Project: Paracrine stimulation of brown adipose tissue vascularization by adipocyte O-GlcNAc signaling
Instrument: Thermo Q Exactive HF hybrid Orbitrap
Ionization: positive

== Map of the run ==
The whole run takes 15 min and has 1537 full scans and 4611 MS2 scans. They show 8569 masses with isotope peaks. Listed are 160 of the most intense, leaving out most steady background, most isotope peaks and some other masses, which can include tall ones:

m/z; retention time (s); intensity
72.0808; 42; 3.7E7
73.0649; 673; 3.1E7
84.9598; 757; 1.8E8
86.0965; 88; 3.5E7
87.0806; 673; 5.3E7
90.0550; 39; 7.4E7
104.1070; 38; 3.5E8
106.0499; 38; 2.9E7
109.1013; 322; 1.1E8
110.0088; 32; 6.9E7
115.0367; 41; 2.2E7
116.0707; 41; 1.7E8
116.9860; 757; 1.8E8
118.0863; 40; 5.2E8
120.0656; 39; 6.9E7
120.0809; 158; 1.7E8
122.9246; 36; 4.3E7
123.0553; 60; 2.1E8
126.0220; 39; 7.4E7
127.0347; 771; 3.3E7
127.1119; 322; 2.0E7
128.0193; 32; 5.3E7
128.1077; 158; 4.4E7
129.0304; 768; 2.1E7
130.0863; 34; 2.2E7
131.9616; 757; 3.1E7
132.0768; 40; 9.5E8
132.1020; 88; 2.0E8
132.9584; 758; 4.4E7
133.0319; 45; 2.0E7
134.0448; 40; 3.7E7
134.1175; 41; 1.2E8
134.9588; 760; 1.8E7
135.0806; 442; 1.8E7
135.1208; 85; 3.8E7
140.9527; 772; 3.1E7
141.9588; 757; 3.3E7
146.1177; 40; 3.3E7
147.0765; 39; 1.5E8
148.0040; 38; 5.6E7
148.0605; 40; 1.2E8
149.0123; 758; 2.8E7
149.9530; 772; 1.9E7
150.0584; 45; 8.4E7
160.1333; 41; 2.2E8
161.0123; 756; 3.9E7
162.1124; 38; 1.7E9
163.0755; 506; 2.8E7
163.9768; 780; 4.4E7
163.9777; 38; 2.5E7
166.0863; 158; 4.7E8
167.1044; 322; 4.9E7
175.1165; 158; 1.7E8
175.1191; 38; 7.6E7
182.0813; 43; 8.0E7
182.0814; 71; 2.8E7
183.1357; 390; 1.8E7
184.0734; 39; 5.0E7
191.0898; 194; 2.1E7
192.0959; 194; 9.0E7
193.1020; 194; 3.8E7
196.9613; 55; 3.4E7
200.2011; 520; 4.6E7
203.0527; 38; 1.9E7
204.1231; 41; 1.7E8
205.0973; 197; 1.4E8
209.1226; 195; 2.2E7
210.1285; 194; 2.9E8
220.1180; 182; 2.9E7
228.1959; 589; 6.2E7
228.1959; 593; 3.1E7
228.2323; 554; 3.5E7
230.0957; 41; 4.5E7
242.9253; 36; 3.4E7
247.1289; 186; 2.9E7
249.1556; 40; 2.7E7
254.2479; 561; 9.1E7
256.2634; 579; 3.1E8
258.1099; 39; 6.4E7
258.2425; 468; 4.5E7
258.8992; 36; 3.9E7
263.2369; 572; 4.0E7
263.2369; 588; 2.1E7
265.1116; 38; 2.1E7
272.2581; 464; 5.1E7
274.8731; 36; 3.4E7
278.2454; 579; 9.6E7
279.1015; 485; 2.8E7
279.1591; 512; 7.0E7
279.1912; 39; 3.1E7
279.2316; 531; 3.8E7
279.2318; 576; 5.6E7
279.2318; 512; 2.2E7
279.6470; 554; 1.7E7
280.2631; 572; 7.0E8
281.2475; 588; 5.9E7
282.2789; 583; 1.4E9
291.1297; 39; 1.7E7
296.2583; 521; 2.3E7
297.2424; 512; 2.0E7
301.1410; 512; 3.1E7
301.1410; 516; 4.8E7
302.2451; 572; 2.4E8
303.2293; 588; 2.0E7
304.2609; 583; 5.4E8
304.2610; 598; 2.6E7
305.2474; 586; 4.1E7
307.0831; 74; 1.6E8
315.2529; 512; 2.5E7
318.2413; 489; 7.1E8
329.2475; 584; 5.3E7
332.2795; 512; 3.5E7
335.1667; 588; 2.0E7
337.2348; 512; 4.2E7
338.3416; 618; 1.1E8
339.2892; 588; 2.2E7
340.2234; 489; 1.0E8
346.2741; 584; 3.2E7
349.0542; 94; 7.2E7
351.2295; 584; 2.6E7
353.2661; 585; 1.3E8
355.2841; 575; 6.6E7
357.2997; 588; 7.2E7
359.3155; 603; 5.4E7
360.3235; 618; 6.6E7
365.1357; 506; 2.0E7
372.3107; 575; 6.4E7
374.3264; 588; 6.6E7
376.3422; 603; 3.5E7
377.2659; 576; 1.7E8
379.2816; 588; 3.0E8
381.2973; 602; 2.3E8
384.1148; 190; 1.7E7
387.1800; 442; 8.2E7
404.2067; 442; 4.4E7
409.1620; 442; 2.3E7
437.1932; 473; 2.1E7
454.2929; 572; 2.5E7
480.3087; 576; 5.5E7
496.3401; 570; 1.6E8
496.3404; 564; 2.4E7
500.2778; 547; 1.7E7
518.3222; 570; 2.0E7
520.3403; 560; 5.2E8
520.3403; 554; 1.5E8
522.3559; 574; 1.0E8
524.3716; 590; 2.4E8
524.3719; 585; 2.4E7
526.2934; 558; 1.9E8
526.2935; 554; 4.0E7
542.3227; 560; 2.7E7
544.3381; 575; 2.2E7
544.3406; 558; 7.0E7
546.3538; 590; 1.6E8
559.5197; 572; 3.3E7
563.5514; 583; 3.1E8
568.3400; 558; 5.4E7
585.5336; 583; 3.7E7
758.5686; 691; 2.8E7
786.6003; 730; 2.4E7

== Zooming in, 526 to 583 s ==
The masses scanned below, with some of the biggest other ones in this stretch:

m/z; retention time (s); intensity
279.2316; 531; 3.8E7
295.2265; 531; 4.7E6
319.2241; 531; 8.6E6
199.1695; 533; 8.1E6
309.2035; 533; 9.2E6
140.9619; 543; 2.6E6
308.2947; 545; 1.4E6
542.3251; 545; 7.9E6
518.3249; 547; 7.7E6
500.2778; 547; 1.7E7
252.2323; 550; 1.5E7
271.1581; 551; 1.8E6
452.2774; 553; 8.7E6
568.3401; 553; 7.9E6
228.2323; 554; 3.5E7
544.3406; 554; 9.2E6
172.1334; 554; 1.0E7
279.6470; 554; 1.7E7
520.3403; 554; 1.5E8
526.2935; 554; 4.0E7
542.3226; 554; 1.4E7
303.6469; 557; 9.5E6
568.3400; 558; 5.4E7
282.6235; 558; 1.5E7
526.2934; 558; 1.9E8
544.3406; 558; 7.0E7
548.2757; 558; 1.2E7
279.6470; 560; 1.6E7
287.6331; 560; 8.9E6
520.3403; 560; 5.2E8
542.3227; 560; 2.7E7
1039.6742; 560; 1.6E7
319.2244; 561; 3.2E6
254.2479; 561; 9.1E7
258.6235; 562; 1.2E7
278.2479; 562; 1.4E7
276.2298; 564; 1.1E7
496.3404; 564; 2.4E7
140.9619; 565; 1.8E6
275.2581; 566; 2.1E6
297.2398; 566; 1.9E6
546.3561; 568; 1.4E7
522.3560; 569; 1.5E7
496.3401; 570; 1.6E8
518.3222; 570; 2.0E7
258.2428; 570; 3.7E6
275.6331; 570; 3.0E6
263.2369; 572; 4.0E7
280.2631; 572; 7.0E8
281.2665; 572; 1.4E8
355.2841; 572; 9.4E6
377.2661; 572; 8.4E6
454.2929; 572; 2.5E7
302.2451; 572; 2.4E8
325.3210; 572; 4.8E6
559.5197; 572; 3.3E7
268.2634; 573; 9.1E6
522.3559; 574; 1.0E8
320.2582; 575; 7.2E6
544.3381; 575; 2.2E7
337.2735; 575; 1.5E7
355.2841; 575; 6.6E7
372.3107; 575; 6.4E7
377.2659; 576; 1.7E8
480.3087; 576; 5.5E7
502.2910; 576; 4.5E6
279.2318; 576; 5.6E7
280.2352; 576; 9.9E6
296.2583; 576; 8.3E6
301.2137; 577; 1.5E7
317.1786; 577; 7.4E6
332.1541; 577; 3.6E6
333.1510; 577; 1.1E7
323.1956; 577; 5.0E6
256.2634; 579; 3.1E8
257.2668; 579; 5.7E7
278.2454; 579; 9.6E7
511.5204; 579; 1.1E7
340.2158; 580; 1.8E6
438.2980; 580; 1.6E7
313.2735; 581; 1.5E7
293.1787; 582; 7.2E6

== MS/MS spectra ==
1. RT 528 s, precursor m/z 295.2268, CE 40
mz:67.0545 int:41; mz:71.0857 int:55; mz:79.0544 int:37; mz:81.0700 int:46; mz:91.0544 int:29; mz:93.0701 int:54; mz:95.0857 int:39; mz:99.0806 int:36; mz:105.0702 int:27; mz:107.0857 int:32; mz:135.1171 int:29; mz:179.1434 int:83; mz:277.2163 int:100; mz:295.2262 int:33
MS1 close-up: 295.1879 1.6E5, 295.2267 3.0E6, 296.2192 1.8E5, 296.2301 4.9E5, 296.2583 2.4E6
Tentatively the lipid FA 18:3;O (C18H30O3, [M+H]+).
Peaks:
  67.0545 C5H7+
  71.0857 C5H11+
  79.0544 C6H7+
  81.0700 C6H9+
  91.0544 C7H7+
  93.0701 C7H9+
  95.0857 C7H11+
  99.0806 C6H11O+
  105.0702 C8H9+
  107.0857 C8H11+
  135.1171 C10H15+
  179.1434 C12H19O+
  277.2163 C18H29O2+ loss of H2O
  295.2262 C18H31O3+ precursor

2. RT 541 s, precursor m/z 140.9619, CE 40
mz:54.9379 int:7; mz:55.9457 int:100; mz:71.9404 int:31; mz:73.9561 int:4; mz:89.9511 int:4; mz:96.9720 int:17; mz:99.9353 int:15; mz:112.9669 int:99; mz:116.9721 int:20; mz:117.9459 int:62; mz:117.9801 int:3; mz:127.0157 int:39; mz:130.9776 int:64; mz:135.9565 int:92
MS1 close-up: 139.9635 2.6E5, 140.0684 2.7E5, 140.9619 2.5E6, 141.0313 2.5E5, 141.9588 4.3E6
Reads as inorganic or metal-containing ion.

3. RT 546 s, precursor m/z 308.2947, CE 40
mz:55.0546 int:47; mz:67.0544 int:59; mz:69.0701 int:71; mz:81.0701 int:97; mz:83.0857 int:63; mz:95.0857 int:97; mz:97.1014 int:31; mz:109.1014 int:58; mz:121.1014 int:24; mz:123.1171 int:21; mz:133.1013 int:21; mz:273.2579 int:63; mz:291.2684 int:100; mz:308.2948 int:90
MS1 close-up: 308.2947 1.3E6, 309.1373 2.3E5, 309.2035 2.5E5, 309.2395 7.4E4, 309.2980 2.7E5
C20H38NO+; most likely C20H37NO as [M+H]+. No structure assigned.
Peaks:
  55.0546 C4H7+
  67.0544 C5H7+
  69.0701 C5H9+
  81.0701 C6H9+
  83.0857 C6H11+
  95.0857 C7H11+
  97.1014 C7H13+
  109.1014 C8H13+
  121.1014 C9H13+
  123.1171 C9H15+
  133.1013 C10H13+
  273.2579 C20H33+ loss of H2O + NH3
  291.2684 C20H35O+ loss of NH3
  308.2948 C20H38NO+ precursor

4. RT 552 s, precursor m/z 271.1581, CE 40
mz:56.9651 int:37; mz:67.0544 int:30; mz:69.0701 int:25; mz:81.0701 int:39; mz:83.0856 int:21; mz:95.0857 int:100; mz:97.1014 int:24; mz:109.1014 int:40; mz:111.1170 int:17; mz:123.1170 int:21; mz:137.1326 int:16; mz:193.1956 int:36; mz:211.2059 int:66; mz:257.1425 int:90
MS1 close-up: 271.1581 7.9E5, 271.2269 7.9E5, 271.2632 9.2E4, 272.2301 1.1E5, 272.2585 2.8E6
Unknown. The spectrum may be mixed.

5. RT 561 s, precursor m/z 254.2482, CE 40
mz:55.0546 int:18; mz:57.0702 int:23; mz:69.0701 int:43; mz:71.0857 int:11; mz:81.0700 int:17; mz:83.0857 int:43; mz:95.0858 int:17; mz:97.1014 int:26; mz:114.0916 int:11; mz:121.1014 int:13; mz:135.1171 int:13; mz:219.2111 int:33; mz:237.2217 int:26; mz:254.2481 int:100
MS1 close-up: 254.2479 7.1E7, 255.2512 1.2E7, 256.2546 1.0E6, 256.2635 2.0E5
C16H32NO+; most likely C16H31NO as [M+H]+. No structure assigned. Likely class: Fatty Acyls.
Peaks:
  55.0546 C4H7+
  57.0702 C4H9+
  69.0701 C5H9+
  71.0857 C5H11+
  81.0700 C6H9+
  83.0857 C6H11+
  95.0858 C7H11+
  97.1014 C7H13+
  114.0916 C6H12NO+
  121.1014 C9H13+
  135.1171 C10H15+
  219.2111 C16H27+ loss of H2O + NH3
  237.2217 C16H29O+ loss of NH3
  254.2481 C16H32NO+ precursor

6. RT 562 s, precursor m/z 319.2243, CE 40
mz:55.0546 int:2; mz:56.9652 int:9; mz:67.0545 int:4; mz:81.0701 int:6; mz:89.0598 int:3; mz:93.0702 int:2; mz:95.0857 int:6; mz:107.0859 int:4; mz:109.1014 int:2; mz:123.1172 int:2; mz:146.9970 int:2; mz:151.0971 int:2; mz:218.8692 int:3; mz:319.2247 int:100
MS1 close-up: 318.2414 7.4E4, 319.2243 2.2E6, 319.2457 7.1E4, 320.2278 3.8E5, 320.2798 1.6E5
The ion is C18H32NaO3+. Another ion of the same compound would help confirm this.
Peaks:
  55.0546 C4H7+
  67.0545 C5H7+
  81.0701 C6H9+
  93.0702 C7H9+
  95.0857 C7H11+
  107.0859 C8H11+
  109.1014 C8H13+
  123.1172 C9H15+
  319.2247 C18H32NaO3+ precursor

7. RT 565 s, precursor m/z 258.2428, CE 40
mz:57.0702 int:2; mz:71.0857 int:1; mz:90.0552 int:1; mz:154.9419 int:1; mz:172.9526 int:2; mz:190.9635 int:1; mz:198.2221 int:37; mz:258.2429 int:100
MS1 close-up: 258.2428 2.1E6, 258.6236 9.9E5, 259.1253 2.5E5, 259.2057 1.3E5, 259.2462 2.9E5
[M+H]+ of C15H31NO2; a weak lead is 3-(dodecylamino)propanoic acid, CCCCCCCCCCCCNCCC(=O)O or something close to it. Likely class: Carboxylic acids and derivatives.
Peaks:
  57.0702 C4H9+
  198.2221 C13H28N+ loss of C2H4O2
  258.2429 C15H32NO2+ precursor

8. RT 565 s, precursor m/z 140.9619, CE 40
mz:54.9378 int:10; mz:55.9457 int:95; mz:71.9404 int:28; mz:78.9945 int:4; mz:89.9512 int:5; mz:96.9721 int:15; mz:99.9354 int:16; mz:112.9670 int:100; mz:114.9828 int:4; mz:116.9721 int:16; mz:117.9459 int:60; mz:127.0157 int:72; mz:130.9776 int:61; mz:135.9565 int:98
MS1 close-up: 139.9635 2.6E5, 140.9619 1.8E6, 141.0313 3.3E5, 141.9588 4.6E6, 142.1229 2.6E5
Reads as inorganic or metal-containing ion.

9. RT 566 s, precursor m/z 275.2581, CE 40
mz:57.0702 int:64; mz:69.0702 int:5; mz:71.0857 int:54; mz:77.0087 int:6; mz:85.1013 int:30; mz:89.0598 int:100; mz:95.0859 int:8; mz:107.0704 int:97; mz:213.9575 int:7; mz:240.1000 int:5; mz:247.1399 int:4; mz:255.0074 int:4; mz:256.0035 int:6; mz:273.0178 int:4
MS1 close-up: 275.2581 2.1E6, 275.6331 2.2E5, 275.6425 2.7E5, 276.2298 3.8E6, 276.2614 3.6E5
[M+H]+ of C16H34O3; probably 2-(2-dodecoxyethoxy)ethanol, CCCCCCCCCCCCOCCOCCO or a near isomer. Likely class: Organooxygen compounds.
Peaks:
  57.0702 C4H9+
  69.0702 C5H9+
  71.0857 C5H11+
  85.1013 C6H13+
  95.0859 C7H11+
  107.0704 C4H11O3+

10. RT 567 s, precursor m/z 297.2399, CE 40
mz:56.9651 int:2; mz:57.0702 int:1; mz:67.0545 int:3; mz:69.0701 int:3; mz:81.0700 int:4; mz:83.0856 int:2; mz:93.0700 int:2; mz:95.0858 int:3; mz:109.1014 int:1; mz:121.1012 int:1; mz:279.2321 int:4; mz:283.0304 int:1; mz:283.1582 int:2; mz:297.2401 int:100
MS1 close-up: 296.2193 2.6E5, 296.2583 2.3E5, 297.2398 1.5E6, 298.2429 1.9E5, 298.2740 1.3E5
Elutes with scan 9, and the two masses fit one molecule, C16H34O3, as [M+H]+ there and [M+Na]+ here. The ion is then C16H34NaO3+.
Peaks:
  57.0702 C4H9+
  67.0545 C5H7+
  69.0701 C5H9+
  81.0700 C6H9+
  83.0856 C6H11+
  93.0700 C7H9+
  95.0858 C7H11+
  109.1014 C8H13+
  121.1012 C9H13+
  297.2401 C16H34NaO3+ precursor

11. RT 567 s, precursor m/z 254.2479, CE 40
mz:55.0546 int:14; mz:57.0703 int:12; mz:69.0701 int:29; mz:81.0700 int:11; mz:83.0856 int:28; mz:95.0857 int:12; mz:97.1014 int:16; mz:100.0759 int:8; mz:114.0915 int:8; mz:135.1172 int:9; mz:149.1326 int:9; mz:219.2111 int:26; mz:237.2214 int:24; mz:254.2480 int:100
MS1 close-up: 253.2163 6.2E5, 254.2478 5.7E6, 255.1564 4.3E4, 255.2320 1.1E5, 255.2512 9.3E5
C16H32NO+; most likely C16H31NO as [M+H]+. No structure assigned. Likely class: Fatty Acyls.
Peaks:
  55.0546 C4H7+
  57.0703 C4H9+
  69.0701 C5H9+
  81.0700 C6H9+
  83.0856 C6H11+
  95.0857 C7H11+
  97.1014 C7H13+
  100.0759 C5H10NO+
  114.0915 C6H12NO+
  135.1172 C10H15+
  219.2111 C16H27+ loss of H2O + NH3
  237.2214 C16H29O+ loss of NH3
  254.2480 C16H32NO+ precursor

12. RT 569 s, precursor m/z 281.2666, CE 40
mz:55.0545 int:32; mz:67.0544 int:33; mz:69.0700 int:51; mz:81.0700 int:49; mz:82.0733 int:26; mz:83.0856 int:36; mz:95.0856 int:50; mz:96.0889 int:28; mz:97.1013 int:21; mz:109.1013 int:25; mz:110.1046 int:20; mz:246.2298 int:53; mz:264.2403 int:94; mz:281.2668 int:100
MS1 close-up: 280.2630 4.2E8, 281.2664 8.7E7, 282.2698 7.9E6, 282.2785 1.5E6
The ion is C18H34NO+. Likely class: Fatty Acyls. What was isolated is the M+1 isotope of that ion.

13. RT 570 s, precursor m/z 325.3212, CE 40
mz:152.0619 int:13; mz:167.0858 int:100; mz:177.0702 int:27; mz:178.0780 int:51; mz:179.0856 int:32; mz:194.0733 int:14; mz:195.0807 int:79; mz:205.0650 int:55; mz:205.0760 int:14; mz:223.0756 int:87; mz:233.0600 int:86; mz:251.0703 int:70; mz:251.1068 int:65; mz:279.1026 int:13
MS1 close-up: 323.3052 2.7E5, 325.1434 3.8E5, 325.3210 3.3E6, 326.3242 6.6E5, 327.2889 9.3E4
No confident match or formula.

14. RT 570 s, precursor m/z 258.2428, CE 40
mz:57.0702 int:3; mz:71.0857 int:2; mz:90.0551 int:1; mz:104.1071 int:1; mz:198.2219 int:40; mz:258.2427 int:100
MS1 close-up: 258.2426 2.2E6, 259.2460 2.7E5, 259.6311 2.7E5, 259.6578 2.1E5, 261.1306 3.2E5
[M+H]+ of C15H31NO2; a weak lead is 3-(dodecylamino)propanoic acid, CCCCCCCCCCCCNCCC(=O)O or something close to it. Likely class: Carboxylic acids and derivatives.
Peaks:
  57.0702 C4H9+
  71.0857 C5H11+
  198.2219 C13H28N+ loss of C2H4O2
  258.2427 C15H32NO2+ precursor

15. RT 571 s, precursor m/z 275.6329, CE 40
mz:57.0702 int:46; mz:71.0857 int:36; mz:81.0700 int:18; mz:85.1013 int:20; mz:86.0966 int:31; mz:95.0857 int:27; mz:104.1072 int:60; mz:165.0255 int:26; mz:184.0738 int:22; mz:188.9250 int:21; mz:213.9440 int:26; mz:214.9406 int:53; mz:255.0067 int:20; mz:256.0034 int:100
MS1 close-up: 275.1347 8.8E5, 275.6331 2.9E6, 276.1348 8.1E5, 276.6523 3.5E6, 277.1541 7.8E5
Not annotated.

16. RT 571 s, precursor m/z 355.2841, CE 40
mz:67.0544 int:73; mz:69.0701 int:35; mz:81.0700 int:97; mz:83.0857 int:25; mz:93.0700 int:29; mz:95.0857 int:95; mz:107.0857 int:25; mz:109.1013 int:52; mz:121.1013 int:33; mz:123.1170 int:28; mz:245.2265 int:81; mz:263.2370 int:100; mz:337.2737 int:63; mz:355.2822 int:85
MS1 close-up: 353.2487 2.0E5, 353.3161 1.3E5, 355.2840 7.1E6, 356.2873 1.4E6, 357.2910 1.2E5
Lipid MG 18:2 (C21H38O4, [M+H]+), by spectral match. Belongs to monoacylglycerol.
Peaks:
  81.0700 C6H9+
  83.0857 C6H11+
  93.0700 C7H9+
  95.0857 C7H11+
  107.0857 C8H11+
  109.1013 C8H13+
  121.1013 C9H13+
  123.1170 C9H15+
  245.2265 C18H29+
  263.2370 C18H31O+ loss of C3H8O3
  337.2737 C21H37O3+ loss of H2O
  355.2822 C21H39O4+ precursor

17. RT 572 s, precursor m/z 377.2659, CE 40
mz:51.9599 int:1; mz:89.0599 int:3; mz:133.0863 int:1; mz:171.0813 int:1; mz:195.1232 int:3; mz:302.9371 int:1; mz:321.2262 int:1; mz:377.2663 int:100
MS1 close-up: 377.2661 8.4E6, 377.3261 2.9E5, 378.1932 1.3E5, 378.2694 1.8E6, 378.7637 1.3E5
Comes out with scan 16, and together they fit one molecule, C21H38O4, as [M+H]+ there and [M+Na]+ here. The ion is then C21H38NaO4+.

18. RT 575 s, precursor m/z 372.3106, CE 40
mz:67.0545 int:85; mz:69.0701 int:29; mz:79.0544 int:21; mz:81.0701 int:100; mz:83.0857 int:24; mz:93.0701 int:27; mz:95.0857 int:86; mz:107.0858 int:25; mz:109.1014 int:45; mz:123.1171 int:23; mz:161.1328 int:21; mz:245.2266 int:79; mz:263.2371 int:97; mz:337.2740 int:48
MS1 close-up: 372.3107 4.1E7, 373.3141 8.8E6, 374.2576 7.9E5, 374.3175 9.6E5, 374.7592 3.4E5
[M+NH4]+ of MG 18:2, C21H38O4; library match, given at the level the spectrum supports. Class: monoacylglycerol.
Peaks:
  79.0544 C6H7+
  81.0701 C6H9+
  83.0857 C6H11+
  93.0701 C7H9+
  95.0857 C7H11+
  107.0858 C8H11+
  109.1014 C8H13+
  123.1171 C9H15+
  161.1328 C12H17+
  245.2266 C18H29+
  263.2371 C18H31O+
  337.2740 C21H37O3+ loss of H2O + NH3

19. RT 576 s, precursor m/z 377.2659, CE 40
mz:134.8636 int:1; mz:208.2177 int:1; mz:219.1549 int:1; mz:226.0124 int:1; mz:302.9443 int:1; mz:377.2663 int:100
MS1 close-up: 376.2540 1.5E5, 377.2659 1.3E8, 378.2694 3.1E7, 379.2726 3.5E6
Elutes with scan 18, and together they fit one molecule, C21H38O4, as [M+NH4]+ there and [M+Na]+ here. So this ion is probably C21H38NaO4+.

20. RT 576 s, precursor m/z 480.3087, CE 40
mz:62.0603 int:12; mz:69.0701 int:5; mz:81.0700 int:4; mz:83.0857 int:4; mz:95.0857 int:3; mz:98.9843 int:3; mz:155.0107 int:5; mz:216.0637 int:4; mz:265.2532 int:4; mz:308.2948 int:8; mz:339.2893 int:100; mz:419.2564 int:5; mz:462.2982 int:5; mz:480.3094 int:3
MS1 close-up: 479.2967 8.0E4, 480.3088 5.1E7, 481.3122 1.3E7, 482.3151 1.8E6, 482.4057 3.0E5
LPE 18:1, C23H46NO7P, [M+H]+; lysophosphatidylethanolamine by its class-specific fragments. The chain is known only by its carbons and double bonds.
Peaks:
  62.0603 C2H8NO+
  69.0701 C5H9+
  83.0857 C6H11+
  155.0107 C3H8O5P+
  308.2948 C20H38NO+
  339.2893 C21H39O3+
  419.2564 C21H40O6P+ loss of C2H7NO
  462.2982 C23H45NO6P+ loss of H2O
  480.3094 C23H47NO7P+ precursor

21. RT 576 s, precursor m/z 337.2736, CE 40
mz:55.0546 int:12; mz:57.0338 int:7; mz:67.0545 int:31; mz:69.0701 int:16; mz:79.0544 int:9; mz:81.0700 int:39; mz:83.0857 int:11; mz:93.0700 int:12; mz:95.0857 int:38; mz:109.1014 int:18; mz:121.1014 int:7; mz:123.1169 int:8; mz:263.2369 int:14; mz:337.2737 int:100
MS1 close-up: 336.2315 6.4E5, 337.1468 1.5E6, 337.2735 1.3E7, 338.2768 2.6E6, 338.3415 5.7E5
Appears at about the same time as scan 18, and together they fit one molecule, C21H38O4, as [M+NH4]+ there and [M+H-H2O]+ here. So this ion is probably C21H37O3+.
Peaks:
  55.0546 C4H7+
  57.0338 C3H5O+
  67.0545 C5H7+
  69.0701 C5H9+
  79.0544 C6H7+
  81.0700 C6H9+
  83.0857 C6H11+
  93.0700 C7H9+
  95.0857 C7H11+
  109.1014 C8H13+
  121.1014 C9H13+
  123.1169 C9H15+
  263.2369 C18H31O+ loss of C3H6O2
  337.2737 C21H37O3+ precursor

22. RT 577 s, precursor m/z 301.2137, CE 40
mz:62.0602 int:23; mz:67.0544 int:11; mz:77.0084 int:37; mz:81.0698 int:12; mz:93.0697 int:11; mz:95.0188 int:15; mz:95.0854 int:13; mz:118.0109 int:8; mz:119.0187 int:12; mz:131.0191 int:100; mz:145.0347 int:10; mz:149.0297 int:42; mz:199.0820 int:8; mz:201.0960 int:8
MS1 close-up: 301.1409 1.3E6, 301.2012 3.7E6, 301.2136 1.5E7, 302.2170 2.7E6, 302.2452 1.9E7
The ion is C18H30NaO2+. Another ion of the same compound would help confirm this.

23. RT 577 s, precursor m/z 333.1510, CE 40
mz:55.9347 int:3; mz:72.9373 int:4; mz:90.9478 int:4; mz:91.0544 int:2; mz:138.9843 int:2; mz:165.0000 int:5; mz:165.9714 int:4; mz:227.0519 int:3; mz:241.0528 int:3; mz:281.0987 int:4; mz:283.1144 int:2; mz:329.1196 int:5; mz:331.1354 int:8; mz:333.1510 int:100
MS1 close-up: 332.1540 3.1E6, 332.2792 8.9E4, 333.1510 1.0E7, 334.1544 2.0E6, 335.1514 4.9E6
No confident match or formula.

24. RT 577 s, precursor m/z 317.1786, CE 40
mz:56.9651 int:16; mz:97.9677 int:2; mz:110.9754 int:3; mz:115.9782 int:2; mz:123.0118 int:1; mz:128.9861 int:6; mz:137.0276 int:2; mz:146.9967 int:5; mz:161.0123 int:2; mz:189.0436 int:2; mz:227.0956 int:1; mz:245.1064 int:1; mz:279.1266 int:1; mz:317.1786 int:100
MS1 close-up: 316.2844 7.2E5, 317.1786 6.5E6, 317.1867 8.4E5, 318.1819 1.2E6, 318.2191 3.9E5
Likely calcium adduct ion: CaC18H29O2+.

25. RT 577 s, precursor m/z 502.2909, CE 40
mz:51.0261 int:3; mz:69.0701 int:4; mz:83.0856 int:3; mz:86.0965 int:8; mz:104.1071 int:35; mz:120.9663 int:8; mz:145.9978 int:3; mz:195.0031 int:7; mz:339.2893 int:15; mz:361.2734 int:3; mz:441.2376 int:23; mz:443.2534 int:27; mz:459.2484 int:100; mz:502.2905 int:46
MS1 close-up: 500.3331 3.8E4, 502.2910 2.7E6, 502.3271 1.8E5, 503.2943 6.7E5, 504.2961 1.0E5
Elutes with scan 20, and the two masses fit one molecule, C23H46NO7P, as [M+H]+ there and [M+Na]+ here. Probably LPE 18:1, C23H46NO7P, as [M+Na]+.
Peaks:
  69.0701 C5H9+
  86.0965 C5H12N+
  104.1071 C5H14NO+
  195.0031 C3H9NaO6P+
  339.2893 C21H39O3+
  441.2376 C21H39NaO6P+ loss of C2H7NO
  443.2534 C21H41NaO6P+ loss of C2H5NO
  459.2484 C21H41NaO7P+ loss of C2H5N
  502.2905 C23H46NNaO7P+ precursor

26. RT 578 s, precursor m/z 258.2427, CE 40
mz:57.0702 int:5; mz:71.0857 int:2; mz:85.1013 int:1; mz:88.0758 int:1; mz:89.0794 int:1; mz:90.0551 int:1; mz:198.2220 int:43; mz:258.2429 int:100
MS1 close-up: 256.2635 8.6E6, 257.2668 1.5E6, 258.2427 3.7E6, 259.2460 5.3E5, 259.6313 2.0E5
[M+H]+ of C15H31NO2; a weak lead is 3-(dodecylamino)propanoic acid, CCCCCCCCCCCCNCCC(=O)O or something close to it. Likely class: Carboxylic acids and derivatives.
Peaks:
  57.0702 C4H9+
  71.0857 C5H11+
  198.2220 C13H28N+ loss of C2H4O2
  258.2429 C15H32NO2+ precursor

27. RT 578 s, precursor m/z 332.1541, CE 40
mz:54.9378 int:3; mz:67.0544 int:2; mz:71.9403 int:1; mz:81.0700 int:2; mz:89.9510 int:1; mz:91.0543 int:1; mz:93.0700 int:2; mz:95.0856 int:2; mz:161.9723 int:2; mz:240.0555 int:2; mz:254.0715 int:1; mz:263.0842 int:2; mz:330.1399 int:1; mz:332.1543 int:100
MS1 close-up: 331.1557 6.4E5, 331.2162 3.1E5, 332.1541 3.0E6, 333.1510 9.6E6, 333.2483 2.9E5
No annotation.

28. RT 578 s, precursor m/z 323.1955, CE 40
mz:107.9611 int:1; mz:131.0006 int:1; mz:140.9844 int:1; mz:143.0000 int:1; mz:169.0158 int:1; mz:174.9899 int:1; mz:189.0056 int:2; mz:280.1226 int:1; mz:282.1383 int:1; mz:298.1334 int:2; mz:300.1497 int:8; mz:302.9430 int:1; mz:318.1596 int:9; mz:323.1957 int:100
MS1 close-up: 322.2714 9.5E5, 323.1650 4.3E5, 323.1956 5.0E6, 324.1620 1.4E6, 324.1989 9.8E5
Appears at about the same time as scan 22, and the two masses fit one molecule, C18H30O2, as [M+Na]+ there and [M+2Na-H]+ here. From this scan alone: Unassigned.

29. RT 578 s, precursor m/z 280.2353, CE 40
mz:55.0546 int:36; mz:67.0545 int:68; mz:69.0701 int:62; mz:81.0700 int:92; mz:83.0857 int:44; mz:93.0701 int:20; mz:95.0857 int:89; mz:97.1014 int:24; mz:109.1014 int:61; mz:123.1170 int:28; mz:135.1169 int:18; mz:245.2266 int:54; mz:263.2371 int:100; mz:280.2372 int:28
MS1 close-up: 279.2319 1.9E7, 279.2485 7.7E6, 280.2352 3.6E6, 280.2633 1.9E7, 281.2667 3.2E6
The ion is C18H31O2+. Likely class: Fatty Acyls. What was isolated is the M+1 isotope of that ion. The spectrum may be mixed.

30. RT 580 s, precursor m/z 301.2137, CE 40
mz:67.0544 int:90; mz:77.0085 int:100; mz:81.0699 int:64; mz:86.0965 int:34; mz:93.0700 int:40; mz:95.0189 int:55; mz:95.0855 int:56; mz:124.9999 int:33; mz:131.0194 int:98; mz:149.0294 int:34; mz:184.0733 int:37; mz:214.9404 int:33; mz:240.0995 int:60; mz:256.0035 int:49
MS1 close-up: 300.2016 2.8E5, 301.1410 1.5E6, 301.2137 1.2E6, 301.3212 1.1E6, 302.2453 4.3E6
No annotation. The spectrum may be mixed.

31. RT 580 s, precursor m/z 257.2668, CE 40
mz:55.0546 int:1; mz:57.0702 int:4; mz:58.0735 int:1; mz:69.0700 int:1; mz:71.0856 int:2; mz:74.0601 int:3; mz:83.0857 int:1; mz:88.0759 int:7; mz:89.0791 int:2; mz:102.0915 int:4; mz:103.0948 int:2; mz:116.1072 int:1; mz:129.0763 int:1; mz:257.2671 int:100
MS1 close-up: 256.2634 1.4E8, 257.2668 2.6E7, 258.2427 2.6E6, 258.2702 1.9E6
No annotation.

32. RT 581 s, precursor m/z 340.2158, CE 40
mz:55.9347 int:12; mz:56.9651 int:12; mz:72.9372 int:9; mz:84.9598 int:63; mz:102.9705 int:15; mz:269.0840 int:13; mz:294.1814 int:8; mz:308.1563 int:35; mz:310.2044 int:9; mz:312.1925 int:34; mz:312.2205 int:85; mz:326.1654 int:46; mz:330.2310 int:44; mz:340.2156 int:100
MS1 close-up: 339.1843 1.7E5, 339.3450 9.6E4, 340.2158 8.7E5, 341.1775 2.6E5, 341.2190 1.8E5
Mass differences fit CO to 312.2205, CH2O to 310.2044.

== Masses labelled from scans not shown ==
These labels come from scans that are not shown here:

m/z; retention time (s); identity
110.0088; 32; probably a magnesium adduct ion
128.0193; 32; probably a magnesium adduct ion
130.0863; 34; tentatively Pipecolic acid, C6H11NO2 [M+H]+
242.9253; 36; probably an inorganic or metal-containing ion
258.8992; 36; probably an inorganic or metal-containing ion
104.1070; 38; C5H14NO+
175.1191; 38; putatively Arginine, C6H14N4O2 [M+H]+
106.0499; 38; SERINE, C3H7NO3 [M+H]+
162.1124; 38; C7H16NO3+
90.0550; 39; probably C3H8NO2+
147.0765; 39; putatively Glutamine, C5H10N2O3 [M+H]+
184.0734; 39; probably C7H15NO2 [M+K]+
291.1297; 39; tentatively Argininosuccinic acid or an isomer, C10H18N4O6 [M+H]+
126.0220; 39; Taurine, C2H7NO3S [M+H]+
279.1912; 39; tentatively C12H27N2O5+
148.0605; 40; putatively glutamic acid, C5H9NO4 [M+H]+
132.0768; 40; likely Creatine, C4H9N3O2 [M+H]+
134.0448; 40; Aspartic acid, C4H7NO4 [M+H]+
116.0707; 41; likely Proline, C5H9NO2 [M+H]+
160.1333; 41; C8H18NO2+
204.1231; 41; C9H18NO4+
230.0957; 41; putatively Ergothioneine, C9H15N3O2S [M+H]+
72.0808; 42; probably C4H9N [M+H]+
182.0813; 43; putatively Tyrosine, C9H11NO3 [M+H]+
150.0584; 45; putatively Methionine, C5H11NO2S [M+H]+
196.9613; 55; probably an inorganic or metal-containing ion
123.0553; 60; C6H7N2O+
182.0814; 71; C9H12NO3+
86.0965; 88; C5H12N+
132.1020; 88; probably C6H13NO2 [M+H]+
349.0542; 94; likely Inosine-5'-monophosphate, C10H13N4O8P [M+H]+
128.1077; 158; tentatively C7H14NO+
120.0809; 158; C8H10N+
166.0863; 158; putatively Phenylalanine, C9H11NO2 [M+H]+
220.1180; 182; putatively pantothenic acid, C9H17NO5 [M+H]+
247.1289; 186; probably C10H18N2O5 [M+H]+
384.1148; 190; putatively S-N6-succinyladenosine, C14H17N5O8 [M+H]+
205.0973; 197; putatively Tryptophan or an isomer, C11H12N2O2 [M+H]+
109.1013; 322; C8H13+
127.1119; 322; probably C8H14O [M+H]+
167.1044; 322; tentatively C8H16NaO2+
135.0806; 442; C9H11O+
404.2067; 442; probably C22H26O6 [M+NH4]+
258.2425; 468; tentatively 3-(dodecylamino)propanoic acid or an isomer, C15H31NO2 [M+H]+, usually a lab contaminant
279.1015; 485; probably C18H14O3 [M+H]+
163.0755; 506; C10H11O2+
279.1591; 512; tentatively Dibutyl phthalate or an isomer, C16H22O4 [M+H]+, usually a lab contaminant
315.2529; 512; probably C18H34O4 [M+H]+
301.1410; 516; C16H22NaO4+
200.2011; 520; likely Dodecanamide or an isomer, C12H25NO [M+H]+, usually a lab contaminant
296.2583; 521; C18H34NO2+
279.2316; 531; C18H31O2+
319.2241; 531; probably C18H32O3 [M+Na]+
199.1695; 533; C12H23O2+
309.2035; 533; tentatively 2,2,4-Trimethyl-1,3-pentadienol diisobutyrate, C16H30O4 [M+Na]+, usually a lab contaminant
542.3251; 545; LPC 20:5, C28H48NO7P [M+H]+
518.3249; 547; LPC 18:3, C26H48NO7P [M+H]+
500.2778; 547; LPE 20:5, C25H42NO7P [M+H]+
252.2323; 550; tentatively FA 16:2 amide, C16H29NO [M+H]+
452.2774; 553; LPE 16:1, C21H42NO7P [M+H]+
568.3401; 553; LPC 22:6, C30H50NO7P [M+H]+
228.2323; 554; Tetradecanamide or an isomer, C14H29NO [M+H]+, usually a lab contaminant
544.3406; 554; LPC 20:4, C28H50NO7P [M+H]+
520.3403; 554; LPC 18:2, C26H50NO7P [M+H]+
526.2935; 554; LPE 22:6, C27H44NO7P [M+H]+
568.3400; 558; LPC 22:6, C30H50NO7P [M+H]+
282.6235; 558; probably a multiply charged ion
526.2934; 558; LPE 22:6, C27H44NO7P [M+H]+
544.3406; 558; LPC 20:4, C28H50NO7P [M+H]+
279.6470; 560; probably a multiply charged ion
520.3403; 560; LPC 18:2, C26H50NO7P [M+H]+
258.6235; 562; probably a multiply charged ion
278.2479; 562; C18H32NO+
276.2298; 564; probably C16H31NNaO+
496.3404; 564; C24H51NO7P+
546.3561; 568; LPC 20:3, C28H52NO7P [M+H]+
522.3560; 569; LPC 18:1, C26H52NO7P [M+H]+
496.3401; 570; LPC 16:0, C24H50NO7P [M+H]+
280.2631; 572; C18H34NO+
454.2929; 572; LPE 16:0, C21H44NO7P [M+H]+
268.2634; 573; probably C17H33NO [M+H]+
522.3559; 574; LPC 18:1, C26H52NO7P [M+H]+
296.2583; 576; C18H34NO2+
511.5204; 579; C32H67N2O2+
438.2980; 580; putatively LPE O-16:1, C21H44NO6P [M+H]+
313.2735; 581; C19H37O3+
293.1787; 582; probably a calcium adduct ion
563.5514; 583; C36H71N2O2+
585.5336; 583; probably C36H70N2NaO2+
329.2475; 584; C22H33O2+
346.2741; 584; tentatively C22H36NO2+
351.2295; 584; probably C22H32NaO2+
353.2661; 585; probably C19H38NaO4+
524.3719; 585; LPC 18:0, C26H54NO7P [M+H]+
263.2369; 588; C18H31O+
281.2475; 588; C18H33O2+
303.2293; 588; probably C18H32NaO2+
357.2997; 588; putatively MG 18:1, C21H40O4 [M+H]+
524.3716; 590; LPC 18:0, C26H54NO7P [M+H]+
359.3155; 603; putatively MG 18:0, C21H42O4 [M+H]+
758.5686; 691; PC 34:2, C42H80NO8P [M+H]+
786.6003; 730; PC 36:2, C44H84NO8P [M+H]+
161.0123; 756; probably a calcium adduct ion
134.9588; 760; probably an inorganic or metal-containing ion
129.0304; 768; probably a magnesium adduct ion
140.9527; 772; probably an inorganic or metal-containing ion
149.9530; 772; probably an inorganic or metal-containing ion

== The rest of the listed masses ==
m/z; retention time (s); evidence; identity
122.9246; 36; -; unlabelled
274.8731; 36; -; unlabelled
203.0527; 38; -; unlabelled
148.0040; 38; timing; probably [M+Na]+ of the molecule that gives 126.0220 (Taurine)
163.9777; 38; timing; probably [M+K]+ of the molecule that gives 126.0220 (Taurine)
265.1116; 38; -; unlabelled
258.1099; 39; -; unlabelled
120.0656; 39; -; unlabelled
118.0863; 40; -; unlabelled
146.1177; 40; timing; probably [M+H]+ of the molecule that gives 184.0734 (C7H15NO2)
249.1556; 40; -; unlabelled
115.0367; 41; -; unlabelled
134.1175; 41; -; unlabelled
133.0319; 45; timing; probably [M+H-NH3]+ of the molecule that gives 150.0584 (putatively Methionine)
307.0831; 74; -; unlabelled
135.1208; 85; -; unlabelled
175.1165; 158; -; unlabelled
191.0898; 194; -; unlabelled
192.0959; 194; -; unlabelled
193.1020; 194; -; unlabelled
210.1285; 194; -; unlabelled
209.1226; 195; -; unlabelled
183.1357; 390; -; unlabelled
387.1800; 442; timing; probably [M+H]+ of the molecule that gives 404.2067 (C22H26O6)
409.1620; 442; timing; probably [M+Na]+ of the molecule that gives 404.2067 (C22H26O6)
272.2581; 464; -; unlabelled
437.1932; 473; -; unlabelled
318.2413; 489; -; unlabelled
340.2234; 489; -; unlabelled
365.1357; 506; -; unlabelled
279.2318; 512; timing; probably [M+H-2H2O]+ of the molecule that gives 315.2529 (C18H34O4)
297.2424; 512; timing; probably [M+H-H2O]+ of the molecule that gives 315.2529 (C18H34O4)
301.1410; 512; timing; probably [M+Na]+ of the molecule that gives 279.1591 (tentatively Dibutyl phthalate or an isomer), usually a lab contaminant
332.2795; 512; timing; probably [M+NH4]+ of the molecule that gives 315.2529 (C18H34O4)
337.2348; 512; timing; probably [M+Na]+ of the molecule that gives 315.2529 (C18H34O4)
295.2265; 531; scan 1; tentatively FA 18:3;O, C18H30O3 [M+H]+
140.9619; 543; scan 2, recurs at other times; probably an inorganic or metal-containing ion (perhaps background, or a peak's tail)
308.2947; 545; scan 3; probably C20H37NO [M+H]+
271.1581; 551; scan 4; unlabelled
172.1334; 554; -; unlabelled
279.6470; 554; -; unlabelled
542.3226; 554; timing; probably [M+Na]+ of the molecule that gives 520.3403 (LPC 18:2)
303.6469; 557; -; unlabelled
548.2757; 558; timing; probably [M+Na]+ of the molecule that gives 526.2934 (LPE 22:6)
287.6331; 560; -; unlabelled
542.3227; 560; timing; probably [M+Na]+ of the molecule that gives 520.3403 (LPC 18:2)
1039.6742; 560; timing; probably [2M+H]+ of the molecule that gives 520.3403 (LPC 18:2)
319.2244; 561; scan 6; probably C18H32NaO3+
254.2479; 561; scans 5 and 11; probably C16H31NO [M+H]+
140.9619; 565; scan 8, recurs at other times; probably an inorganic or metal-containing ion (perhaps background, or a peak's tail)
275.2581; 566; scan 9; likely 2-(2-dodecoxyethoxy)ethanol or an isomer, C16H34O3 [M+H]+, usually a lab contaminant
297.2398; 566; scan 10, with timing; probably [M+Na]+ of the molecule that gives 275.2581 (likely 2-(2-dodecoxyethoxy)ethanol or an isomer), usually a lab contaminant
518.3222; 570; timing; probably [M+Na]+ of the molecule that gives 496.3401 (LPC 16:0)
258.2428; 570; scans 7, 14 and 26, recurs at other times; tentatively 3-(dodecylamino)propanoic acid or an isomer, C15H31NO2 [M+H]+, usually a lab contaminant (perhaps background, or a peak's tail)
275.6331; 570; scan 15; unlabelled
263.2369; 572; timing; probably [M+H-NH3]+ of the molecule that gives 280.2631 (C18H33NO)
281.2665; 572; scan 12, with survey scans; probably an isotope peak of 280.2631
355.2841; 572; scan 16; putatively MG 18:2, C21H38O4 [M+H]+
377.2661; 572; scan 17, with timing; probably [M+Na]+ of the molecule that gives 355.2841 (putatively MG 18:2)
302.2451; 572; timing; probably [M+Na]+ of the molecule that gives 280.2631 (C18H33NO)
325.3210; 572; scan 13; unlabelled
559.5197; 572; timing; probably [2M+H]+ of the molecule that gives 280.2631 (C18H33NO)
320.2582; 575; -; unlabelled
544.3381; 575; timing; probably [M+Na]+ of the molecule that gives 522.3559 (LPC 18:1)
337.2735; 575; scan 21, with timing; probably [M+H-H2O]+ of the molecule that gives 372.3107 (putatively MG 18:2)
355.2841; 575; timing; probably [M+H]+ of the molecule that gives 372.3107 (putatively MG 18:2)
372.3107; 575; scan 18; putatively MG 18:2, C21H38O4 [M+NH4]+
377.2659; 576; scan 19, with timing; probably [M+Na]+ of the molecule that gives 372.3107 (putatively MG 18:2)
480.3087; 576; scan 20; LPE 18:1, C23H46NO7P [M+H]+
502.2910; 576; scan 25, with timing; probably [M+Na]+ of the molecule that gives 480.3087 (LPE 18:1)
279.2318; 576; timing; probably [M+H]+ of the molecule that gives 296.2583 (C18H30O2)
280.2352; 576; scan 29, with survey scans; probably an isotope peak of 279.2318
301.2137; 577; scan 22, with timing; probably [M+Na]+ of the molecule that gives 296.2583 (C18H30O2)
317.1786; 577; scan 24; probably a calcium adduct ion
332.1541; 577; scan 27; unlabelled
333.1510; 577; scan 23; unlabelled
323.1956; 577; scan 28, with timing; probably [M+2Na-H]+ of the molecule that gives 296.2583 (C18H30O2)
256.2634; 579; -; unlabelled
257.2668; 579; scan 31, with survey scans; probably an isotope peak of 256.2634
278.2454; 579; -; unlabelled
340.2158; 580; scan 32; unlabelled
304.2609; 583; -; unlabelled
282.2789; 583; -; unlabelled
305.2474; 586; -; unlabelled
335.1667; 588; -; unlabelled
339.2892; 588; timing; probably [M+H-H2O]+ of the molecule that gives 357.2997 (putatively MG 18:1)
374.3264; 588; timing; probably [M+NH4]+ of the molecule that gives 357.2997 (putatively MG 18:1)
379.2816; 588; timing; probably [M+Na]+ of the molecule that gives 357.2997 (putatively MG 18:1)
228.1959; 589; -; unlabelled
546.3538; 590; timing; probably [M+Na]+ of the molecule that gives 524.3716 (LPC 18:0)
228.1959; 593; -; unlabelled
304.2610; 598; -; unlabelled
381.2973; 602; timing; probably [M+Na]+ of the molecule that gives 359.3155 (putatively MG 18:0)
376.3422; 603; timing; probably [M+NH4]+ of the molecule that gives 359.3155 (putatively MG 18:0)
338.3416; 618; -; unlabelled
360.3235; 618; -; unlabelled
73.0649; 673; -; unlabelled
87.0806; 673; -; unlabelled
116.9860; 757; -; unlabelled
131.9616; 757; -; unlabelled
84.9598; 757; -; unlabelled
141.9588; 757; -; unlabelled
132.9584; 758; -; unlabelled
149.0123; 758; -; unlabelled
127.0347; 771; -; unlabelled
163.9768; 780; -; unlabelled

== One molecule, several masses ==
- At 39 s, 2 masses probably come from one molecule, C7H15NO2: 184.0734 [M+K]+ and 146.1177 [M+H]+.
- At 39 s, 3 masses probably come from one molecule, Taurine (C2H7NO3S): 126.0220 [M+H]+, 148.0040 [M+Na]+ and 163.9777 [M+K]+.
- At 45 s, 2 masses probably come from one molecule, putatively Methionine (C5H11NO2S): 150.0584 [M+H]+ and 133.0319 [M+H-NH3]+.
- At 442 s, 3 masses probably come from one molecule, C22H26O6: 404.2067 [M+NH4]+, 387.1800 [M+H]+ and 409.1620 [M+Na]+.
- At 512 s, 2 masses probably come from one molecule, tentatively Dibutyl phthalate or an isomer (C16H22O4), usually a lab contaminant: 279.1591 [M+H]+ and 301.1410 [M+Na]+.
- At 512 s, 5 masses probably come from one molecule, C18H34O4: 315.2529 [M+H]+, 337.2348 [M+Na]+, 332.2795 [M+NH4]+, 297.2424 [M+H-H2O]+ and 279.2318 [M+H-2H2O]+.
- At 554 s, 2 masses probably come from one molecule, LPC 18:2 (C26H50NO7P): 520.3403 [M+H]+ and 542.3226 [M+Na]+.
- At 558 s, 2 masses probably come from one molecule, LPE 22:6 (C27H44NO7P): 526.2934 [M+H]+ and 548.2757 [M+Na]+.
- At 560 s, 3 masses probably come from one molecule, LPC 18:2 (C26H50NO7P): 520.3403 [M+H]+, 542.3227 [M+Na]+ and 1039.6742 [2M+H]+.
- At 566 s, 2 masses probably come from one molecule, likely 2-(2-dodecoxyethoxy)ethanol or an isomer (C16H34O3), usually a lab contaminant: 275.2581 [M+H]+ and 297.2398 [M+Na]+.
- At 570 s, 2 masses probably come from one molecule, LPC 16:0 (C24H50NO7P): 496.3401 [M+H]+ and 518.3222 [M+Na]+.
- At 572 s, 2 masses probably come from one molecule, putatively MG 18:2 (C21H38O4): 355.2841 [M+H]+ and 377.2661 [M+Na]+.
- At 572 s, 4 masses probably come from one molecule, C18H33NO: 280.2631 [M+H]+, 302.2451 [M+Na]+, 559.5197 [2M+H]+ and 263.2369 [M+H-NH3]+.
- At 574 s, 2 masses probably come from one molecule, LPC 18:1 (C26H52NO7P): 522.3559 [M+H]+ and 544.3381 [M+Na]+.
- At 575 s, 4 masses probably come from one molecule, putatively MG 18:2 (C21H38O4): 372.3107 [M+NH4]+, 355.2841 [M+H]+, 377.2659 [M+Na]+ and 337.2735 [M+H-H2O]+.
- At 576 s, 2 masses probably come from one molecule, LPE 18:1 (C23H46NO7P): 480.3087 [M+H]+ and 502.2910 [M+Na]+.
- At 576 s, 4 masses probably come from one molecule, C18H30O2: 296.2583 [M+NH4]+, 279.2318 [M+H]+, 301.2137 [M+Na]+ and 323.1956 [M+2Na-H]+.
- At 588 s, 4 masses probably come from one molecule, putatively MG 18:1 (C21H40O4): 357.2997 [M+H]+, 379.2816 [M+Na]+, 374.3264 [M+NH4]+ and 339.2892 [M+H-H2O]+.
- At 590 s, 2 masses probably come from one molecule, LPC 18:0 (C26H54NO7P): 524.3716 [M+H]+ and 546.3538 [M+Na]+.
- At 603 s, 3 masses probably come from one molecule, putatively MG 18:0 (C21H42O4): 359.3155 [M+H]+, 381.2973 [M+Na]+ and 376.3422 [M+NH4]+.